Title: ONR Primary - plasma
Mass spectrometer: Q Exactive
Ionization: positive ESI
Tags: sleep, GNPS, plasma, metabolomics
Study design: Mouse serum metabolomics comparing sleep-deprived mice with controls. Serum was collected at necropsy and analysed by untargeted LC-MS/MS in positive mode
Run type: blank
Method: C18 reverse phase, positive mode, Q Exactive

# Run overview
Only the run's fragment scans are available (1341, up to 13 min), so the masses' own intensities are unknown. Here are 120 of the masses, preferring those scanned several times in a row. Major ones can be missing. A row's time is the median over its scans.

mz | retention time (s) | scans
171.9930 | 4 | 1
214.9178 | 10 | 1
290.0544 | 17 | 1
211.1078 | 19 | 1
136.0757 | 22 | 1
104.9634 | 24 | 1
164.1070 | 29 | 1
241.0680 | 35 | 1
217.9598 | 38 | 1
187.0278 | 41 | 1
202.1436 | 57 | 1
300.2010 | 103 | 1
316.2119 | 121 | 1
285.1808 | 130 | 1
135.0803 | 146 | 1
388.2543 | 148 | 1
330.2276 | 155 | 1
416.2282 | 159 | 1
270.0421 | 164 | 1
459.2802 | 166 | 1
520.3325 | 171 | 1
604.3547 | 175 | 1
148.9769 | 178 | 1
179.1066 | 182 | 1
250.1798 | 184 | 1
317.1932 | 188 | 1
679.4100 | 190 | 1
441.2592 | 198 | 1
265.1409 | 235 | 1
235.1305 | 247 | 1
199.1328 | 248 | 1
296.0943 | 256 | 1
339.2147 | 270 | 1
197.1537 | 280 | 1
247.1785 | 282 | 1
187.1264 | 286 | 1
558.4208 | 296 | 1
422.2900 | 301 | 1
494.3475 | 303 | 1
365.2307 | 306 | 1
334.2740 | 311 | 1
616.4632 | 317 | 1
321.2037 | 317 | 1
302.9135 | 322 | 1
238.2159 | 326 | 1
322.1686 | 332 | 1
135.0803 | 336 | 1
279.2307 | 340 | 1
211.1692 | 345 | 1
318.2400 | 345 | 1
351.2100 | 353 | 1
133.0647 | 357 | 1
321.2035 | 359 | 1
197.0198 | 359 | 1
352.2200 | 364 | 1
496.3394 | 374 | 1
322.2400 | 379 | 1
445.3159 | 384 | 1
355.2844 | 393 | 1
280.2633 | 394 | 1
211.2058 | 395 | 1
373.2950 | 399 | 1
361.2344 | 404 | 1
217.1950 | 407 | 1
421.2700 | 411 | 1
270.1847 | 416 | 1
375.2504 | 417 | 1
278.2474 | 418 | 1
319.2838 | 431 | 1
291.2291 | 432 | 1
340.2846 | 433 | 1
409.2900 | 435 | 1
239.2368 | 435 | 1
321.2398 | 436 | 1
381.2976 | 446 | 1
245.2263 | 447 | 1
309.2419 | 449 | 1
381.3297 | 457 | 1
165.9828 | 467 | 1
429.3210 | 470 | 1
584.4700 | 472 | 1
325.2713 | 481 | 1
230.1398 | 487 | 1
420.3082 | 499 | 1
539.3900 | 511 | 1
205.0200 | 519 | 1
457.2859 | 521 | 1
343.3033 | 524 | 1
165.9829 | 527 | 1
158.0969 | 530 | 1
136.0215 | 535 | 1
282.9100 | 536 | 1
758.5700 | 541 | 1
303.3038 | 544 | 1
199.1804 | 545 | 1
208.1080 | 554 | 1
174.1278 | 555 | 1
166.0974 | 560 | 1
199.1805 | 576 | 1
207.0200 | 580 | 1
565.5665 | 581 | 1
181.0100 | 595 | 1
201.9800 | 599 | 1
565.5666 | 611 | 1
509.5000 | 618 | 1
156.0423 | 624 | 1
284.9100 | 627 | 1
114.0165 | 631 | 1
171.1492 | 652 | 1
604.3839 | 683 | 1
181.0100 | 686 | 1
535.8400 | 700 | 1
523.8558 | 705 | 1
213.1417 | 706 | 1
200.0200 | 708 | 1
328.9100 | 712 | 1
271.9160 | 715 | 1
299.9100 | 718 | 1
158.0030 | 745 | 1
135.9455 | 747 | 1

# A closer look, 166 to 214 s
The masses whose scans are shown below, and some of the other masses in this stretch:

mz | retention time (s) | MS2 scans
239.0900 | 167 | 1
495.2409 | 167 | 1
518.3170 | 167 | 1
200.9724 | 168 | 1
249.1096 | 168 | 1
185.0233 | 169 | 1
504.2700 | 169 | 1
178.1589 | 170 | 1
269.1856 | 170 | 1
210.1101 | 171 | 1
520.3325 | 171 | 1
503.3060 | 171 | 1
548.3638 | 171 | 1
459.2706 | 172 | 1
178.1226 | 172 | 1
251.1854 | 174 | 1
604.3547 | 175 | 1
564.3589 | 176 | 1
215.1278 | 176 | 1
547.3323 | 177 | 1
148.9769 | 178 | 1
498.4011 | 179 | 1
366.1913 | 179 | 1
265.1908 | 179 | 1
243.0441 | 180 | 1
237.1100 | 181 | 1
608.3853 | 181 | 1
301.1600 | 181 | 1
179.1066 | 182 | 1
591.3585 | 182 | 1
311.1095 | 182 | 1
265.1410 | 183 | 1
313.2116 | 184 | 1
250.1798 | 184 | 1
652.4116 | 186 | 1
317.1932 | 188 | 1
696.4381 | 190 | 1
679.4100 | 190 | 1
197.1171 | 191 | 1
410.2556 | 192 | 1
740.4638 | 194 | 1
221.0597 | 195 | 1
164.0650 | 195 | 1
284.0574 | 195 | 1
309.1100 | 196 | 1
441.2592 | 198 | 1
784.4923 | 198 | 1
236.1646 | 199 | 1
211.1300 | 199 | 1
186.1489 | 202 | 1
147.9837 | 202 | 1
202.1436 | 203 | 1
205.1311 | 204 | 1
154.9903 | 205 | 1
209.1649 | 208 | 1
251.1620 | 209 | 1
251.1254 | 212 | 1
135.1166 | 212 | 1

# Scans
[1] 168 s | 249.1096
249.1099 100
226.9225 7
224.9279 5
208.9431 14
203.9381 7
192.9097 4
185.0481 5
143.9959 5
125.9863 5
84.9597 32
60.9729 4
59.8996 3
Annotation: Tentative composition C12H18NaO4+. This ion alone may not settle the call.

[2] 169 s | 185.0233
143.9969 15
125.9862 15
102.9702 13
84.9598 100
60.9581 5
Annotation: Reads as inorganic or metal-containing ion. (p = 0.80)

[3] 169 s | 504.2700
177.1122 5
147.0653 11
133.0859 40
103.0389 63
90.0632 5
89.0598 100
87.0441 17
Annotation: By mass alone: 103.0389 C4H7O3+, 89.0598 C4H9O2+, 87.0441 C4H7O2+. Possible markers: 89.0598 (polyethylene glycol unit). Candidate ion formulas, none certain: C26H38N3O7+ 0.14. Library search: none.

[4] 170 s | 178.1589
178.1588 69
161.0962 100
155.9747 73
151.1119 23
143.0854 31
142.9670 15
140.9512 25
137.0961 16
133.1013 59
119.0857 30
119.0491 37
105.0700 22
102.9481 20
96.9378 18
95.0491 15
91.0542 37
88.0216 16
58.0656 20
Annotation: Tentative composition C12H20N+. Much of the strong signal is not assigned to this ion.

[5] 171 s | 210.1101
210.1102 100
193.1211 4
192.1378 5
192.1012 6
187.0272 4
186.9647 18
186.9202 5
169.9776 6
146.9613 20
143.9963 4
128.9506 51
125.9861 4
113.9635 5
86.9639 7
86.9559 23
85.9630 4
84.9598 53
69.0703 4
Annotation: Reads as inorganic or metal-containing ion. (p = 0.80)

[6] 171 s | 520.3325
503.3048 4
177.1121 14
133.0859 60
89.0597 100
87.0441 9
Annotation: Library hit: undecaethylene glycol; C22H46O12; [M+NH4]+; OCCOCCOCCOCCOCCOCCOCCOCCOCCOCCOCCO. Stereochemistry is not determined. (Organic oxygen compounds > Organooxygen compounds).
Peak formulas, by exact mass:
  503.3048 = C22H47O12+ (NH3 lost)
  177.1121 = C8H17O4+
  133.0859 = C6H13O3+
  89.0597 = C4H9O2+
  87.0441 = C4H7O2+

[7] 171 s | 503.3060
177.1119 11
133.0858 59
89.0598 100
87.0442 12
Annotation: Appears at about the same time as scan 6, and the two masses fit one molecule, C22H46O12, as [M+NH4]+ there and [M+H]+ here. Level 2: undecaethylene glycol | C22H46O12 | [M+H]+ | O(CCOCCOCCOCCO)CCOCCOCCOCCOCCOCCOCCO. Class: Organic oxygen compounds > Organooxygen compounds.
Peak formulas, by exact mass:
  177.1119 = C8H17O4+
  133.0858 = C6H13O3+
  89.0598 = C4H9O2+
  87.0442 = C4H7O2+

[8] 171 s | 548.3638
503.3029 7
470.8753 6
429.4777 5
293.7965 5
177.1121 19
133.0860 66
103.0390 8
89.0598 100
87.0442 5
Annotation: Likely formula C24H50O12 ([M+NH4]+, ion C24H54NO12+). (p = 0.93). Likely class: Organooxygen compounds.
Peak formulas, by exact mass:
  177.1121 = C8H17O4+
  133.0860 = C6H13O3+
  103.0390 = C4H7O3+
  89.0598 = C4H9O2+
  87.0442 = C4H7O2+
Ranked candidates for C24H50O12 [M+NH4]+:
  CCOCCOCCOCCOCCOCCOCCOCCOCCOCCOCCOCCO (in silico), p=0.13
  none of these, p=0.87

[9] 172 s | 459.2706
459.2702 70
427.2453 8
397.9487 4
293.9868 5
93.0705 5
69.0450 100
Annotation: Tentative composition C26H36N4NaO2+. This ion alone may not settle the call. (p = 0.59).
Peak formulas, by exact mass:
  459.2702 = precursor
  427.2453 = C25H32N4NaO+ (CH4O lost)
  93.0705 = C7H9+
  69.0450 = C3H5N2+

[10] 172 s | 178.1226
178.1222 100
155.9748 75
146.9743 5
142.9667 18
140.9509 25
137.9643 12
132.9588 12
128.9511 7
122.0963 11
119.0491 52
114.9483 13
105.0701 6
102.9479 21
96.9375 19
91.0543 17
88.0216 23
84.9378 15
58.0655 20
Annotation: Composition C11H16NO+; not identified further.

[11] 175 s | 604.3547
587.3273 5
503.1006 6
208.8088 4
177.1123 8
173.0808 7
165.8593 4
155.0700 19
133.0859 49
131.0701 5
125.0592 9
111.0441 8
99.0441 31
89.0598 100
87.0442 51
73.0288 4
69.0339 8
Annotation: Likely formula C26H50O14 ([M+NH4]+, ion C26H54NO14+). (p = 0.92).
Peak formulas, by exact mass:
  587.3273 = C26H51O14+ (NH3 lost)
  177.1123 = C8H17O4+
  173.0808 = C8H13O4+
  155.0700 = C8H11O3+
  133.0859 = C6H13O3+
  131.0701 = C6H11O3+
  125.0592 = C7H9O2+
  111.0441 = C6H7O2+
  99.0441 = C5H7O2+
  89.0598 = C4H9O2+
  87.0442 = C4H7O2+
  73.0288 = C3H5O2+
  69.0339 = C4H5O+
Ranked candidates for C26H50O14 [M+NH4]+:
  OCCOCCOCCOCCOCCOC1COC2C(OCCOCCOCCOCCOCCO)COC12 (in silico), p=0.11
  OCCOCCOCCOCCOCCOCCOC1COC2C(OCCOCCOCCOCCO)COC12 (in silico), p=0.04
  none of these, p=0.85

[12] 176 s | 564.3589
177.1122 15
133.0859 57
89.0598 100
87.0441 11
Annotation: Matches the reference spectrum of dodecaethylene glycol. Formula C24H50O13, ion [M+NH4]+, structure C(COCCO)OCCOCCOCCOCCOCCOCCOCCOCCOCCOCCO. Stereochemistry is not determined. (Organooxygen compounds).
Peak formulas, by exact mass:
  177.1122 = C8H17O4+
  133.0859 = C6H13O3+
  89.0598 = C4H9O2+
  87.0441 = C4H7O2+

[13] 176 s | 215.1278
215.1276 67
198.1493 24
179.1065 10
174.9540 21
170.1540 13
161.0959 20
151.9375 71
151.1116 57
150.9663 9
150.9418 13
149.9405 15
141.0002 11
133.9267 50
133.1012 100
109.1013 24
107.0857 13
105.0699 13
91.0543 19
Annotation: A weak lead: FA 11:2;O2, C11H18O4, [M+H]+. (p = 0.58).
Peak formulas, by exact mass:
  215.1276 = precursor
  179.1065 = C11H15O2+ (2 H2O lost)
  161.0959 = C11H13O+ (3 H2O lost)
  151.1116 = C10H15O+ (CH2O2 + H2O lost)
  133.1012 = C10H13+
  109.1013 = C8H13+
  107.0857 = C8H11+
  105.0699 = C8H9+
  91.0543 = C7H7+

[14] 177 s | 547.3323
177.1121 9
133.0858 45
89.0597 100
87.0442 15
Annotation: Appears at about the same time as scan 12, and together they fit one molecule, C24H50O13, as [M+NH4]+ there and [M+H]+ here. Likely dodecaethylene glycol, OCCOCCOCCOCCOCCOCCOCCOCCOCCOCCOCCOCCO (C24H50O13, [M+H]+). (p = 0.84). Likely class: Organooxygen compounds.
Peak formulas, by exact mass:
  177.1121 = C8H17O4+
  133.0858 = C6H13O3+
  89.0597 = C4H9O2+
  87.0442 = C4H7O2+
Ranked candidates for C24H50O13 [M+H]+:
  dodecaethylene glycol, OCCOCCOCCOCCOCCOCCOCCOCCOCCOCCOCCOCCO, p=0.84
  none of these, p=0.16

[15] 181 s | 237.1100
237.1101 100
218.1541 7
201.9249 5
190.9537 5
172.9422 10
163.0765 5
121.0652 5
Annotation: Comes out with scan 13, and the two masses fit one molecule, C11H18O4, as [M+H]+ there and [M+Na]+ here. So this ion is probably C11H18NaO4+.

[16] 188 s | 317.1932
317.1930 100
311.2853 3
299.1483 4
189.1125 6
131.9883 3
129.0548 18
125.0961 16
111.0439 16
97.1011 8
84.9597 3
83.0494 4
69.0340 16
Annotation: By mass alone: 97.1011 C7H13+, 83.0494 C5H7O+, 69.0340 C4H5O+. Candidate ion formulas, none certain: C14H30NaO6+ 0.28. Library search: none.

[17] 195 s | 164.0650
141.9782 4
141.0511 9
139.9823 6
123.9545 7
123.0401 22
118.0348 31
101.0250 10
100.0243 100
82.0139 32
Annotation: Probably not a sample metabolite as such: magnesium adduct ion, MgC6H10N3O+. (p = 0.56)

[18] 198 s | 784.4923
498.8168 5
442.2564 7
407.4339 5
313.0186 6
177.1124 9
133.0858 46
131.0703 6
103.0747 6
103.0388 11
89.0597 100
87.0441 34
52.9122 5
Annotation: Likely HO-PEG17-OH, OCCOCCOCCOCCOCCOCCOCCOCCOCCOCCOCCOCCOCCOCCOCCOCCOCCO (C34H70O18, [M+NH4]+). (p = 0.85). Likely class: Organooxygen compounds.
Peak formulas, by exact mass:
  313.0186 = C12H9O10+
  177.1124 = C8H17O4+
  133.0858 = C6H13O3+
  131.0703 = C6H11O3+
  103.0747 = C5H11O2+
  103.0388 = C4H7O3+
  89.0597 = C4H9O2+
  87.0441 = C4H7O2+
Ranked candidates for C34H70O18 [M+NH4]+:
  HO-PEG17-OH, OCCOCCOCCOCCOCCOCCOCCOCCOCCOCCOCCOCCOCCOCCOCCOCCOCCO, p=0.85
  none of these, p=0.15

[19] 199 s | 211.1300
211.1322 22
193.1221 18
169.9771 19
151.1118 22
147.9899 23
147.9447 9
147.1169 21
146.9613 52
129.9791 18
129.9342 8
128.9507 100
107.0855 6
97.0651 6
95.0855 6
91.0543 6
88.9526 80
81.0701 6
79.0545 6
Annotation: Reads as inorganic or metal-containing ion. (p = 0.80)

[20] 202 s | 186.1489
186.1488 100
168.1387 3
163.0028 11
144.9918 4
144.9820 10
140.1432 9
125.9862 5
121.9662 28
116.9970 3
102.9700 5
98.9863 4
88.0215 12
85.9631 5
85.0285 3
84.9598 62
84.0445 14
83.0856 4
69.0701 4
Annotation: Tentative composition C10H20NO2+. This scan alone may not settle the call.

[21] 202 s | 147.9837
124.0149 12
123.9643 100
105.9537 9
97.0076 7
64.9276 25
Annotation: Reads as inorganic or metal-containing ion. (p = 0.80)

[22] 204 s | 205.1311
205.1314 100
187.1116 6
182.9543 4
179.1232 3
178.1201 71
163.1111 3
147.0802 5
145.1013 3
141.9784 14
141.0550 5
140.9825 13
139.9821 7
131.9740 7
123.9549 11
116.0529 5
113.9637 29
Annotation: Tentative composition C10H18N2NaO+. (p = 0.57).
Peak formulas, by exact mass:
  205.1314 = precursor
  178.1201 = C9H17NNaO+ (HCN lost)

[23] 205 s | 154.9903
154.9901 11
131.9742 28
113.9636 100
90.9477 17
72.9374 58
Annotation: Reads as inorganic or metal-containing ion. (p = 0.80)

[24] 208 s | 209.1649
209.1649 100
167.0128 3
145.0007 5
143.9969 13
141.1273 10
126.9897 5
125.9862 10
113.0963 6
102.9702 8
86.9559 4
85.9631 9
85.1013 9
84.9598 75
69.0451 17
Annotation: Tentative composition C12H21N2O+.

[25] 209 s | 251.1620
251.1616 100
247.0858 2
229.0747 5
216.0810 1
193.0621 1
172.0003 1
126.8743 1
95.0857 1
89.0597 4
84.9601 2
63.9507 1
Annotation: Tentative composition C13H24NaO3+.

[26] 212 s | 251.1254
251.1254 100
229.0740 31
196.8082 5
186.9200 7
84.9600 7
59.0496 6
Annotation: Tentative composition C12H20NaO4+.

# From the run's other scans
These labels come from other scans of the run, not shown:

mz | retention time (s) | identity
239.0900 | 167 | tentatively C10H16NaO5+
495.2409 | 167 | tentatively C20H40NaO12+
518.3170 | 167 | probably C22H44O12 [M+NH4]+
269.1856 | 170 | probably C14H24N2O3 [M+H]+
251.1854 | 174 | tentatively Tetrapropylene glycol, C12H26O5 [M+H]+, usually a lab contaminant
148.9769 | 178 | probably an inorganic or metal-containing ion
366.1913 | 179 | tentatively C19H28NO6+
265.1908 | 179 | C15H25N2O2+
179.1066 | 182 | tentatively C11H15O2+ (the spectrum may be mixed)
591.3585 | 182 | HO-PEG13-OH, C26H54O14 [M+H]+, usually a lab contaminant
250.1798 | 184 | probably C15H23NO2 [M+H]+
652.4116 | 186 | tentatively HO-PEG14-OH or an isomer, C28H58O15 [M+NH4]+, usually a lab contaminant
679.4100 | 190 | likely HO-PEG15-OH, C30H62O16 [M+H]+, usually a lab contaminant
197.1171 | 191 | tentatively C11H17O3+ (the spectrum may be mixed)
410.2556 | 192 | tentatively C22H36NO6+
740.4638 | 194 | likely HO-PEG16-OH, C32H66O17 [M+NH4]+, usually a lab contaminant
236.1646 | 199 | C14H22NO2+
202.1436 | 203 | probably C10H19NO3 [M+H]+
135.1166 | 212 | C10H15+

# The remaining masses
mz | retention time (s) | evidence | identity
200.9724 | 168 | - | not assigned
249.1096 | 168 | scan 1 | tentatively C12H18NaO4+
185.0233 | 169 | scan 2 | probably an inorganic or metal-containing ion
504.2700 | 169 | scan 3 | not assigned
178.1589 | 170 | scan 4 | tentatively C12H20N+ (the spectrum may be mixed)
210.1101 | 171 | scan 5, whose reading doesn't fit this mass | not assigned
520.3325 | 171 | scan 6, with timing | probably [M+NH4]+ of the molecule that gives 503.3060 (putatively undecaethylene glycol), usually a lab contaminant
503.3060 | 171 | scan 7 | putatively undecaethylene glycol, C22H46O12 [M+H]+, usually a lab contaminant
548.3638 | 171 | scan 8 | probably C24H50O12 [M+NH4]+
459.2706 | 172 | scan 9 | tentatively C26H36N4NaO2+
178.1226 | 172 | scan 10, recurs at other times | probably C11H16NO+ (perhaps background, or a peak's tail)
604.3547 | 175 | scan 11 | probably C26H50O14 [M+NH4]+
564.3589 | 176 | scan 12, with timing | probably [M+NH4]+ of the molecule that gives 547.3323 (likely dodecaethylene glycol), usually a lab contaminant
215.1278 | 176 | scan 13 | tentatively FA 11:2;O2, C11H18O4 [M+H]+
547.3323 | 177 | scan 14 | likely dodecaethylene glycol, C24H50O13 [M+H]+, usually a lab contaminant
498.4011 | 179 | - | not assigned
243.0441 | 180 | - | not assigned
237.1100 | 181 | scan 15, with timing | probably [M+Na]+ of the molecule that gives 215.1278 (tentatively FA 11:2;O2)
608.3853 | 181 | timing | probably [M+NH4]+ of the molecule that gives 591.3585 (HO-PEG13-OH), usually a lab contaminant
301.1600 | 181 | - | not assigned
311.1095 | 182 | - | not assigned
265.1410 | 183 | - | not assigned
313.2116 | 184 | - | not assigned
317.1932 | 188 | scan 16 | not assigned
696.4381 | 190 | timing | probably [M+NH4]+ of the molecule that gives 679.4100 (likely HO-PEG15-OH), usually a lab contaminant
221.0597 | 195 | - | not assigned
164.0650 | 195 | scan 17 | probably a magnesium adduct ion
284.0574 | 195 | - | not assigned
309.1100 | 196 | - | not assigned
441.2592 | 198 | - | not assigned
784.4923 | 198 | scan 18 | likely HO-PEG17-OH, C34H70O18 [M+NH4]+, usually a lab contaminant
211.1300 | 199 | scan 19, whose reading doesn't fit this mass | not assigned
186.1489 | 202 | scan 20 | tentatively C10H20NO2+
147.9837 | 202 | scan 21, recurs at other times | probably an inorganic or metal-containing ion (perhaps background, or a peak's tail)
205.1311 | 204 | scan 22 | tentatively C10H18N2NaO+
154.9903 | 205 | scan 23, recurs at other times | probably an inorganic or metal-containing ion (perhaps background, or a peak's tail)
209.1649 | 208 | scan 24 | tentatively C12H21N2O+
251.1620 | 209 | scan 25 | tentatively C13H24NaO3+
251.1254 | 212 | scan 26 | tentatively C12H20NaO4+

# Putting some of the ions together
- At 171 s, 2 masses probably come from one molecule, putatively undecaethylene glycol (C22H46O12), usually a lab contaminant: 503.3060 [M+H]+ and 520.3325 [M+NH4]+.
- At 176 s, 2 masses probably come from one molecule, tentatively FA 11:2;O2 (C11H18O4): 215.1278 [M+H]+ and 237.1100 [M+Na]+.
- At 177 s, 2 masses probably come from one molecule, likely dodecaethylene glycol (C24H50O13), usually a lab contaminant: 547.3323 [M+H]+ and 564.3589 [M+NH4]+.
- At 182 s, 2 masses probably come from one molecule, HO-PEG13-OH (C26H54O14), usually a lab contaminant: 591.3585 [M+H]+ and 608.3853 [M+NH4]+.
- At 190 s, 2 masses probably come from one molecule, likely HO-PEG15-OH (C30H62O16), usually a lab contaminant: 679.4100 [M+H]+ and 696.4381 [M+NH4]+.